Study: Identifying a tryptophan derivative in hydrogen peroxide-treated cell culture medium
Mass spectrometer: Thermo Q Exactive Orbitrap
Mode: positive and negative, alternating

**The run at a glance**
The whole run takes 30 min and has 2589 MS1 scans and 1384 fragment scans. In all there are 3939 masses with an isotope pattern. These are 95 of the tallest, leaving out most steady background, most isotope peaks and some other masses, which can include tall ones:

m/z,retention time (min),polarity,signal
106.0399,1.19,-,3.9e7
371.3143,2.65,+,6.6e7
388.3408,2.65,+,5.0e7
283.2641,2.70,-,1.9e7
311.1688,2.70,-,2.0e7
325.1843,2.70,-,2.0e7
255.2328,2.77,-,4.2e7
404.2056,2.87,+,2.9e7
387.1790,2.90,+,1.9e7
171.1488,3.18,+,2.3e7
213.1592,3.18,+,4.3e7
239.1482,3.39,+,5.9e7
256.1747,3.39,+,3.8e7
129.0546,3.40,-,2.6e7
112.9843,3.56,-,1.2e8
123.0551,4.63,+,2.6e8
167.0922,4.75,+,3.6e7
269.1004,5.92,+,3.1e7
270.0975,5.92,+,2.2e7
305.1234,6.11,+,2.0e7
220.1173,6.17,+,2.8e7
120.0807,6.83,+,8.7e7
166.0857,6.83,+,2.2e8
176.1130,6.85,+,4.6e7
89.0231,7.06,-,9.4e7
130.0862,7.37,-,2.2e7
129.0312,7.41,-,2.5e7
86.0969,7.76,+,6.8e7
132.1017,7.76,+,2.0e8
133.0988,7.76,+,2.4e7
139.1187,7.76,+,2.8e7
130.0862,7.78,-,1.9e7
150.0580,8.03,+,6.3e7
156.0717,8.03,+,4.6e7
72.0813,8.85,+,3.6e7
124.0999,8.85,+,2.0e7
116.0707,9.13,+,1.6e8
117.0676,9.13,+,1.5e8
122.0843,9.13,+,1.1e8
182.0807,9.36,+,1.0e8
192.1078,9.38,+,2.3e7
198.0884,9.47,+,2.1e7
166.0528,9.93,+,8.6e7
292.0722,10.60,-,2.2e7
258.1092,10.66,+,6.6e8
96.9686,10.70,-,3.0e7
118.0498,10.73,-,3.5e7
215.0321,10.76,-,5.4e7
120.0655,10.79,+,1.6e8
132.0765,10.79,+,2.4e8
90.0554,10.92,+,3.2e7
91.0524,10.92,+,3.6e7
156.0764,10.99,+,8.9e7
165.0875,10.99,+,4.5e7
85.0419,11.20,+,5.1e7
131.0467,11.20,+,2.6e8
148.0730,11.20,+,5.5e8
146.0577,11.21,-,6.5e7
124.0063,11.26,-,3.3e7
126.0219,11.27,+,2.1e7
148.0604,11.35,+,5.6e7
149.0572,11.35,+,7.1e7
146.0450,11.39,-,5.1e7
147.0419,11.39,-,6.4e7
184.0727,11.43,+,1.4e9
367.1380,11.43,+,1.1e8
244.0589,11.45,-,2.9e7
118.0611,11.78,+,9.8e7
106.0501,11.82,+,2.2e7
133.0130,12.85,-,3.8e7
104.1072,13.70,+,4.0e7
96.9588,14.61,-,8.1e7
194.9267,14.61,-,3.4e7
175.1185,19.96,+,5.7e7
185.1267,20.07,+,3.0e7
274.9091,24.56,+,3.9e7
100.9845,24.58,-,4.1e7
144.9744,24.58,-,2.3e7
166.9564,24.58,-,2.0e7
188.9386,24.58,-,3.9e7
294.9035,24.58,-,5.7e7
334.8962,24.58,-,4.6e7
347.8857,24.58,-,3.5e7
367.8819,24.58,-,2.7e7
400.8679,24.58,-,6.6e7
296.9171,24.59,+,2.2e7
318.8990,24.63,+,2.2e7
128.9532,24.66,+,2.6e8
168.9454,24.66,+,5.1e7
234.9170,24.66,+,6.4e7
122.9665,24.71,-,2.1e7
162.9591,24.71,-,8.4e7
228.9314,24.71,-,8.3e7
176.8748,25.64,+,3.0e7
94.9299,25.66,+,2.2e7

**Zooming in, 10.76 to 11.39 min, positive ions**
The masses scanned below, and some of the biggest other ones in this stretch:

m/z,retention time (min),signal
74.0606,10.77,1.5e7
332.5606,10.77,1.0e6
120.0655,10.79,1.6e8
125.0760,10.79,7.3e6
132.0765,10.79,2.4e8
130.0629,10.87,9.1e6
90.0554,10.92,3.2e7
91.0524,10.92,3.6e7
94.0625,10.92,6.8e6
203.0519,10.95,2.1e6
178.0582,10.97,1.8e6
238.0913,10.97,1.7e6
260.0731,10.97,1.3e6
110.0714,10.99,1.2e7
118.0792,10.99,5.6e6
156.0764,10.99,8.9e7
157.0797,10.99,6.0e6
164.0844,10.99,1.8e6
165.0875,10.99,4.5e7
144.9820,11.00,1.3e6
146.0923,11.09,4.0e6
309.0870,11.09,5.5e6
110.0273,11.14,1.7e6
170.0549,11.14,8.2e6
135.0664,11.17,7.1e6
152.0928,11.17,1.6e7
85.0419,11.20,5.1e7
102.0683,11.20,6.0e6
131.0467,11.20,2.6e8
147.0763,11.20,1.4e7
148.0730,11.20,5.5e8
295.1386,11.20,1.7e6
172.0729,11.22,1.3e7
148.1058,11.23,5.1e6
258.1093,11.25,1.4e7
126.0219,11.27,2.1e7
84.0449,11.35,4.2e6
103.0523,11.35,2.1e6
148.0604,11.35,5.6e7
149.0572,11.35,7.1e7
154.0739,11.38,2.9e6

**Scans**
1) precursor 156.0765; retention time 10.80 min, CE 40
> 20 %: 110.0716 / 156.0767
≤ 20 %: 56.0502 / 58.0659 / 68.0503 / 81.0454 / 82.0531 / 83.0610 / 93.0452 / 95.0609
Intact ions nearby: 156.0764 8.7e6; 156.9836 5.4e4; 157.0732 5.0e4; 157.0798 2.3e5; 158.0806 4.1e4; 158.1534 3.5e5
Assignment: C6H9N3O2, seen as [M+H]+. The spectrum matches histidine, NC(Cc1cnc[nH]1)C(=O)O (MSI level 2). Belongs to Organic acids and derivatives > Carboxylic acids and derivatives.
Peaks:
  156.0767 = C6H10N3O2+ precursor
  110.0716 = C5H8N3+ histidine immonium
  95.0609 = C5H7N2+ (loss of CH3NO2)
  93.0452 = C5H5N2+ (loss of CH5NO2)
  83.0610 = C4H7N2+ (loss of C2H3NO2)
  81.0454 = C4H5N2+ (loss of C2H5NO2)
  68.0503 = C4H6N+ (loss of C2H4N2O2)
  56.0502 = C3H6N+

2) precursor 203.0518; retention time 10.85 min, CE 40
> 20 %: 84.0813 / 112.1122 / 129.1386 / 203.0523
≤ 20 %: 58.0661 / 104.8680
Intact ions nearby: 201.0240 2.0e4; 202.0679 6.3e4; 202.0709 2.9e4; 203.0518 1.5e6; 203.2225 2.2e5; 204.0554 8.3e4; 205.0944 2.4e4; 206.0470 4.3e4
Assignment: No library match. No confident formula.

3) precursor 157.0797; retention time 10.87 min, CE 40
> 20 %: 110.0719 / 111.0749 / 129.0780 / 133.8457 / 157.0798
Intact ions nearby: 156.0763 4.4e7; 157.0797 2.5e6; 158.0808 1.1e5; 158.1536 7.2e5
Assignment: Composition C6H10N3O2+; not identified further. The selected precursor is its M+1 isotope peak.

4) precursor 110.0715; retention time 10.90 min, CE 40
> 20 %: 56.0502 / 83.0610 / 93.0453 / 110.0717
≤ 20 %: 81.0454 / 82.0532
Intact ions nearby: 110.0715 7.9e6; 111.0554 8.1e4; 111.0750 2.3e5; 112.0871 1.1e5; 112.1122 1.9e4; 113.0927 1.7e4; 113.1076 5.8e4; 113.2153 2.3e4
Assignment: Comes out with scan 1, whose fragments include this mass, so it may be a piece broken off in the ion source. From this scan alone: Ion C5H8N3+, likely [M+H]+ of C5H7N3; structure open.
Candidates for C5H7N3 [M+H]+, with the chance of each:
  2-(1H-imidazol-5-yl)ethenamine, NC=Cc1cnc[nH]1 0.06
  3,4-diaminopyridine, N=c1cc[nH]cc1N 0.04
  something else 0.90
Peaks:
  110.0717 = C5H8N3+ precursor
  93.0453 = C5H5N2+ (loss of NH3)
  83.0610 = C4H7N2+ (loss of HCN)
  81.0454 = C4H5N2+ (loss of CH3N)
  56.0502 = C3H6N+ (loss of C2H2N2)

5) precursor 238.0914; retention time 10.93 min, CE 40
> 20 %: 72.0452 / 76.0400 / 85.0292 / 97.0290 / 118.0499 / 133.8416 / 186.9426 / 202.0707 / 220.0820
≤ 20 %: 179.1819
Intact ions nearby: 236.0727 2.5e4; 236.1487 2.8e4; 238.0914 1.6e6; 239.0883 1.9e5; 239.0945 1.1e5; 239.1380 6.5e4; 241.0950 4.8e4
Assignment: Ion C8H16NO7+, likely [M+H]+ of C8H15NO7; structure open.
Candidates for C8H15NO7 [M+H]+, with the chance of each:
  NCC(=O)OCC(O)C(O)C(O)C(O)C=O 0.07
  NCC(=O)OC(C=O)C(O)C(O)C(O)CO 0.06
  O=C(O)CNC1OC(CO)C(O)C(O)C1O 0.06
  something else 0.81
Peaks:
  220.0820 = C8H14NO6+ (loss of H2O)
  202.0707 = C8H12NO5+ (loss of 2 H2O)
  118.0499 = C4H8NO3+
  97.0290 = C5H5O2+
  85.0292 = C4H5O2+
  76.0400 = C2H6NO2+
  72.0452 = C3H6NO+

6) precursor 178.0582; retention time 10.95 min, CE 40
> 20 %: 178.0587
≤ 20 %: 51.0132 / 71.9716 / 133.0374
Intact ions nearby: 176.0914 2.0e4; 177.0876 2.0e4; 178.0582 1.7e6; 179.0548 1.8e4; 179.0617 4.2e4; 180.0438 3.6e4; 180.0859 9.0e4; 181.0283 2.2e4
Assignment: Appears at about the same time as scan 1, and together they fit one molecule, C6H9N3O2, as [M+H]+ there and [M+Na]+ here. That would make the ion C6H9N3NaO2+.

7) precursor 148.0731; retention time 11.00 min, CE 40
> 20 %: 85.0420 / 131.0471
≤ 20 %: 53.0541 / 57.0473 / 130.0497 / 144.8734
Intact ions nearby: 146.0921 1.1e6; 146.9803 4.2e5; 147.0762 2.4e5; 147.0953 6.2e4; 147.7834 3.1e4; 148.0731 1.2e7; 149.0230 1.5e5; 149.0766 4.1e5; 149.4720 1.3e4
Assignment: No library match. No confident formula. Neutral losses: NH3 to 131.0471.

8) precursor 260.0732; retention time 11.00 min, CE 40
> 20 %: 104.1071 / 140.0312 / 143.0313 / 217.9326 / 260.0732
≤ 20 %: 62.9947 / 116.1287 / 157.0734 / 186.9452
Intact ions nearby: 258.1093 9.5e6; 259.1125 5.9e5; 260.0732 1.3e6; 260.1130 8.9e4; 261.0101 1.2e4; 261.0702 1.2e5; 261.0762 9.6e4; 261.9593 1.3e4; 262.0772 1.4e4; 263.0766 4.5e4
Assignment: Comes out with scan 5, and together they fit one molecule, C8H15NO7, as [M+H]+ there and [M+Na]+ here. The ion is then C8H15NNaO7+.

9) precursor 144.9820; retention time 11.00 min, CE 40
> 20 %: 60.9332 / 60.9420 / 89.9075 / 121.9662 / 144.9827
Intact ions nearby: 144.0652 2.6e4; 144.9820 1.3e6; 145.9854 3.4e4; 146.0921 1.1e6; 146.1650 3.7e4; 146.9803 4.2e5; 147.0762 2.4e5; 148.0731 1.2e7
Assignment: Reads as inorganic or metal-containing ion.

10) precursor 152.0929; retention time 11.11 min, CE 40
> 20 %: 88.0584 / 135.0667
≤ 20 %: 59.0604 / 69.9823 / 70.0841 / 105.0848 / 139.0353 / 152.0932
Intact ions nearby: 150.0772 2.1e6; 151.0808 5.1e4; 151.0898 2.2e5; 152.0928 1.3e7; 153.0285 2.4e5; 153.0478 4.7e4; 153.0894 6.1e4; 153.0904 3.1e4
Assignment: Ion formula probably C6H10N5+. Much of the strong signal is not assigned to this ion.

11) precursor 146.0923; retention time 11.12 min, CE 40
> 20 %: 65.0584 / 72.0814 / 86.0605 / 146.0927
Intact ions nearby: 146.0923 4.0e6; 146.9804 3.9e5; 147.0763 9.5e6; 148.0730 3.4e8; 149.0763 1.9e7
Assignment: Ion C5H12N3O2+, likely [M+H]+ of C5H11N3O2; structure open.
Candidates for C5H11N3O2 [M+H]+, with the chance of each:
  4-guanidinobutanoic acid, NC(N)=NCCCC(=O)O 0.32
  something else 0.68
Peaks:
  146.0927 = C5H12N3O2+ precursor
  86.0605 = C4H8NO+ (loss of CH4N2O)
  72.0814 = C4H10N+ (loss of CH2N2O2)

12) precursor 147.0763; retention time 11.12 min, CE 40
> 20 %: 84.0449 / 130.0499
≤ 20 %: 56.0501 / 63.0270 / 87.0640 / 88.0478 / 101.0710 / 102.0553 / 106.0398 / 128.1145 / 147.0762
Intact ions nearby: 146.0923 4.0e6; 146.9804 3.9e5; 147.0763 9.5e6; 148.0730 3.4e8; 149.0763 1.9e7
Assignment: Neutral formula C5H10N2O3 ([M+H]+); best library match Glutamine, SMILES N=C(O)CCC(N)C(=O)O. (Organic acids and derivatives > Carboxylic acids and derivatives).
Peaks:
  147.0762 = C5H11N2O3+ precursor
  130.0499 = C5H8NO3+ (loss of NH3)
  102.0553 = C4H8NO2+ (loss of CH3NO)
  101.0710 = C4H9N2O+ (loss of CH2O2)
  84.0449 = C4H6NO+ (loss of CH5NO2)
  56.0501 = C3H6N+ (loss of C2H5NO3)

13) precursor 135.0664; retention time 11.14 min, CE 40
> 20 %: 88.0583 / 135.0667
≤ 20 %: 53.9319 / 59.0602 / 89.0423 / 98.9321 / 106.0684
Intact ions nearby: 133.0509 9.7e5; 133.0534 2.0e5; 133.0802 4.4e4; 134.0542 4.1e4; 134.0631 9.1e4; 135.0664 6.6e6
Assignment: Appears at about the same time as scan 10, whose fragments include this mass, so it may be a piece formed before the scan. From this scan alone: Ion formula probably C6H7N4+. May be an in-source fragment. Much of the strong signal is not assigned to this ion.

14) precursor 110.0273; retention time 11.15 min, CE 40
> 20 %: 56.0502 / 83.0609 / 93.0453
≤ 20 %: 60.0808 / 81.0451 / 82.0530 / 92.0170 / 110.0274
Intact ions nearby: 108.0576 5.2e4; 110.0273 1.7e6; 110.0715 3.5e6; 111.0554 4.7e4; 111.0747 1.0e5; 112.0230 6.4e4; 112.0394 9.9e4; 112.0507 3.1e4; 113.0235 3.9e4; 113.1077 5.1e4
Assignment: Ion formula probably C2H8NO2S+. Much of the strong signal is not assigned to this ion. The spectrum may be mixed.

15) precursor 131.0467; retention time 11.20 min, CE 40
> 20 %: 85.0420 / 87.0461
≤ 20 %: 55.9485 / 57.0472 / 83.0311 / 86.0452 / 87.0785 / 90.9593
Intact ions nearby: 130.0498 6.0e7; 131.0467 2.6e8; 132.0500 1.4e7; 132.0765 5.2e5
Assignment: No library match. No confident formula. Neutral losses: CH2O2 to 85.0420, C2H2O3 to 57.0472.

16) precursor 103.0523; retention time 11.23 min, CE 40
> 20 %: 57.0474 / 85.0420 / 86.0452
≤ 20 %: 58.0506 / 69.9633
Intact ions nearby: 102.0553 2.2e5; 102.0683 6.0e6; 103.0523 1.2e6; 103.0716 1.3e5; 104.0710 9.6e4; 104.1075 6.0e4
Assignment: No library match. No confident formula. Neutral losses: H2O to 85.0420, CH2O2 to 57.0474.

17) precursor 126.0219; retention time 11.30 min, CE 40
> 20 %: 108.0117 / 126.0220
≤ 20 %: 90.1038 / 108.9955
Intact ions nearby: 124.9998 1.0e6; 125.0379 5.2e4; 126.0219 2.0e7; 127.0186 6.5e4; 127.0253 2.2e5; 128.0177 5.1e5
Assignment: Ion C2H8NO3S+, likely [M+H]+ of C2H7NO3S; structure open.
Candidates for C2H7NO3S [M+H]+, with the chance of each:
  Taurine, NCCS(=O)(=O)O 0.44
  something else 0.56
Peaks:
  126.0220 = C2H8NO3S+ precursor
  108.9955 = C2H5O3S+ (loss of NH3)
  108.0117 = C2H6NO2S+ (loss of H2O)

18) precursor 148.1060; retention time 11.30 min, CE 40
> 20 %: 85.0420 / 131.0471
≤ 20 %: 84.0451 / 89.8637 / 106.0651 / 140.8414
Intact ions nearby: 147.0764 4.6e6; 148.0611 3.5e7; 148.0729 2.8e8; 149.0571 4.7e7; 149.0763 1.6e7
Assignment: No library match. No confident formula. The spectrum may be mixed.

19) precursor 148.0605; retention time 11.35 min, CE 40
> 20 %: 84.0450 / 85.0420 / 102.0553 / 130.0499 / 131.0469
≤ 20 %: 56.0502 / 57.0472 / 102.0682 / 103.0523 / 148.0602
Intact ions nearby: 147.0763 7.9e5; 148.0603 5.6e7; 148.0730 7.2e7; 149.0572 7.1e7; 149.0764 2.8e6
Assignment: Composition C5H10NO4+; not identified further. Much of the strong signal is not assigned to this ion. The spectrum may be mixed.

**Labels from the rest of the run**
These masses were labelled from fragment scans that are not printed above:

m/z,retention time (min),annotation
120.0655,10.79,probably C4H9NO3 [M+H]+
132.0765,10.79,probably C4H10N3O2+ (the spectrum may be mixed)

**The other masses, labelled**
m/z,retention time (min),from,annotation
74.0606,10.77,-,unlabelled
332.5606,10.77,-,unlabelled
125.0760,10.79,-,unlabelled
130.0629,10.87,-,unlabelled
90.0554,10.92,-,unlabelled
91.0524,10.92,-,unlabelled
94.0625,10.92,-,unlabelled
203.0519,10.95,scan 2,unlabelled
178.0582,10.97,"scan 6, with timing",probably [M+Na]+ of the molecule that gives 156.0764 (putatively histidine)
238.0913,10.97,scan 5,probably C8H15NO7 [M+H]+
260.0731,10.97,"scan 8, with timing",probably [M+Na]+ of the molecule that gives 238.0913 (C8H15NO7)
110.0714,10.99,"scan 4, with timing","C5H8N3+, probably an in-source fragment of the molecule that gives 156.0764 (putatively histidine)"
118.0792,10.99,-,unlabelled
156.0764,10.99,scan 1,"putatively histidine, C6H9N3O2 [M+H]+"
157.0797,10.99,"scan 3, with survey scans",probably an isotope peak of 156.0764
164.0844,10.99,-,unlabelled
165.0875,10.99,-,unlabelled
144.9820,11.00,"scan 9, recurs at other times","probably an inorganic or metal-containing ion (perhaps background, or a peak's tail)"
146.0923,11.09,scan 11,probably C5H11N3O2 [M+H]+
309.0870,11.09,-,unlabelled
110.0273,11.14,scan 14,tentatively C2H8NO2S+ (the spectrum may be mixed)
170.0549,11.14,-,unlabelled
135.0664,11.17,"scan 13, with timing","C6H7N4+, probably an in-source fragment of the molecule that gives 152.0928 (tentatively C6H10N5+)"
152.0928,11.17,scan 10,tentatively C6H10N5+ (the spectrum may be mixed)
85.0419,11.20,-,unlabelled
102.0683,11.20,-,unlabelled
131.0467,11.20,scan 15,unlabelled
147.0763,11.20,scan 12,"putatively Glutamine, C5H10N2O3 [M+H]+"
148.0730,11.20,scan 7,unlabelled
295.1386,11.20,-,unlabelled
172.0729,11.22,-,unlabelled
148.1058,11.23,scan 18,unlabelled
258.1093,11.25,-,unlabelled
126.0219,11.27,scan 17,probably C2H7NO3S [M+H]+
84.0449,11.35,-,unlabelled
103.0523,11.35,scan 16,unlabelled
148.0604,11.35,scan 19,probably C5H10NO4+ (the spectrum may be mixed)
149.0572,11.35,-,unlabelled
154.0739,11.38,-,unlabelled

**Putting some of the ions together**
- At 10.97 min, 2 masses probably come from one molecule, C8H15NO7: 238.0913 [M+H]+ and 260.0731 [M+Na]+.
- At 10.99 min, 3 masses probably come from one molecule, putatively histidine (C6H9N3O2): 156.0764 [M+H]+, 178.0582 [M+Na]+ and 110.0714 fragment.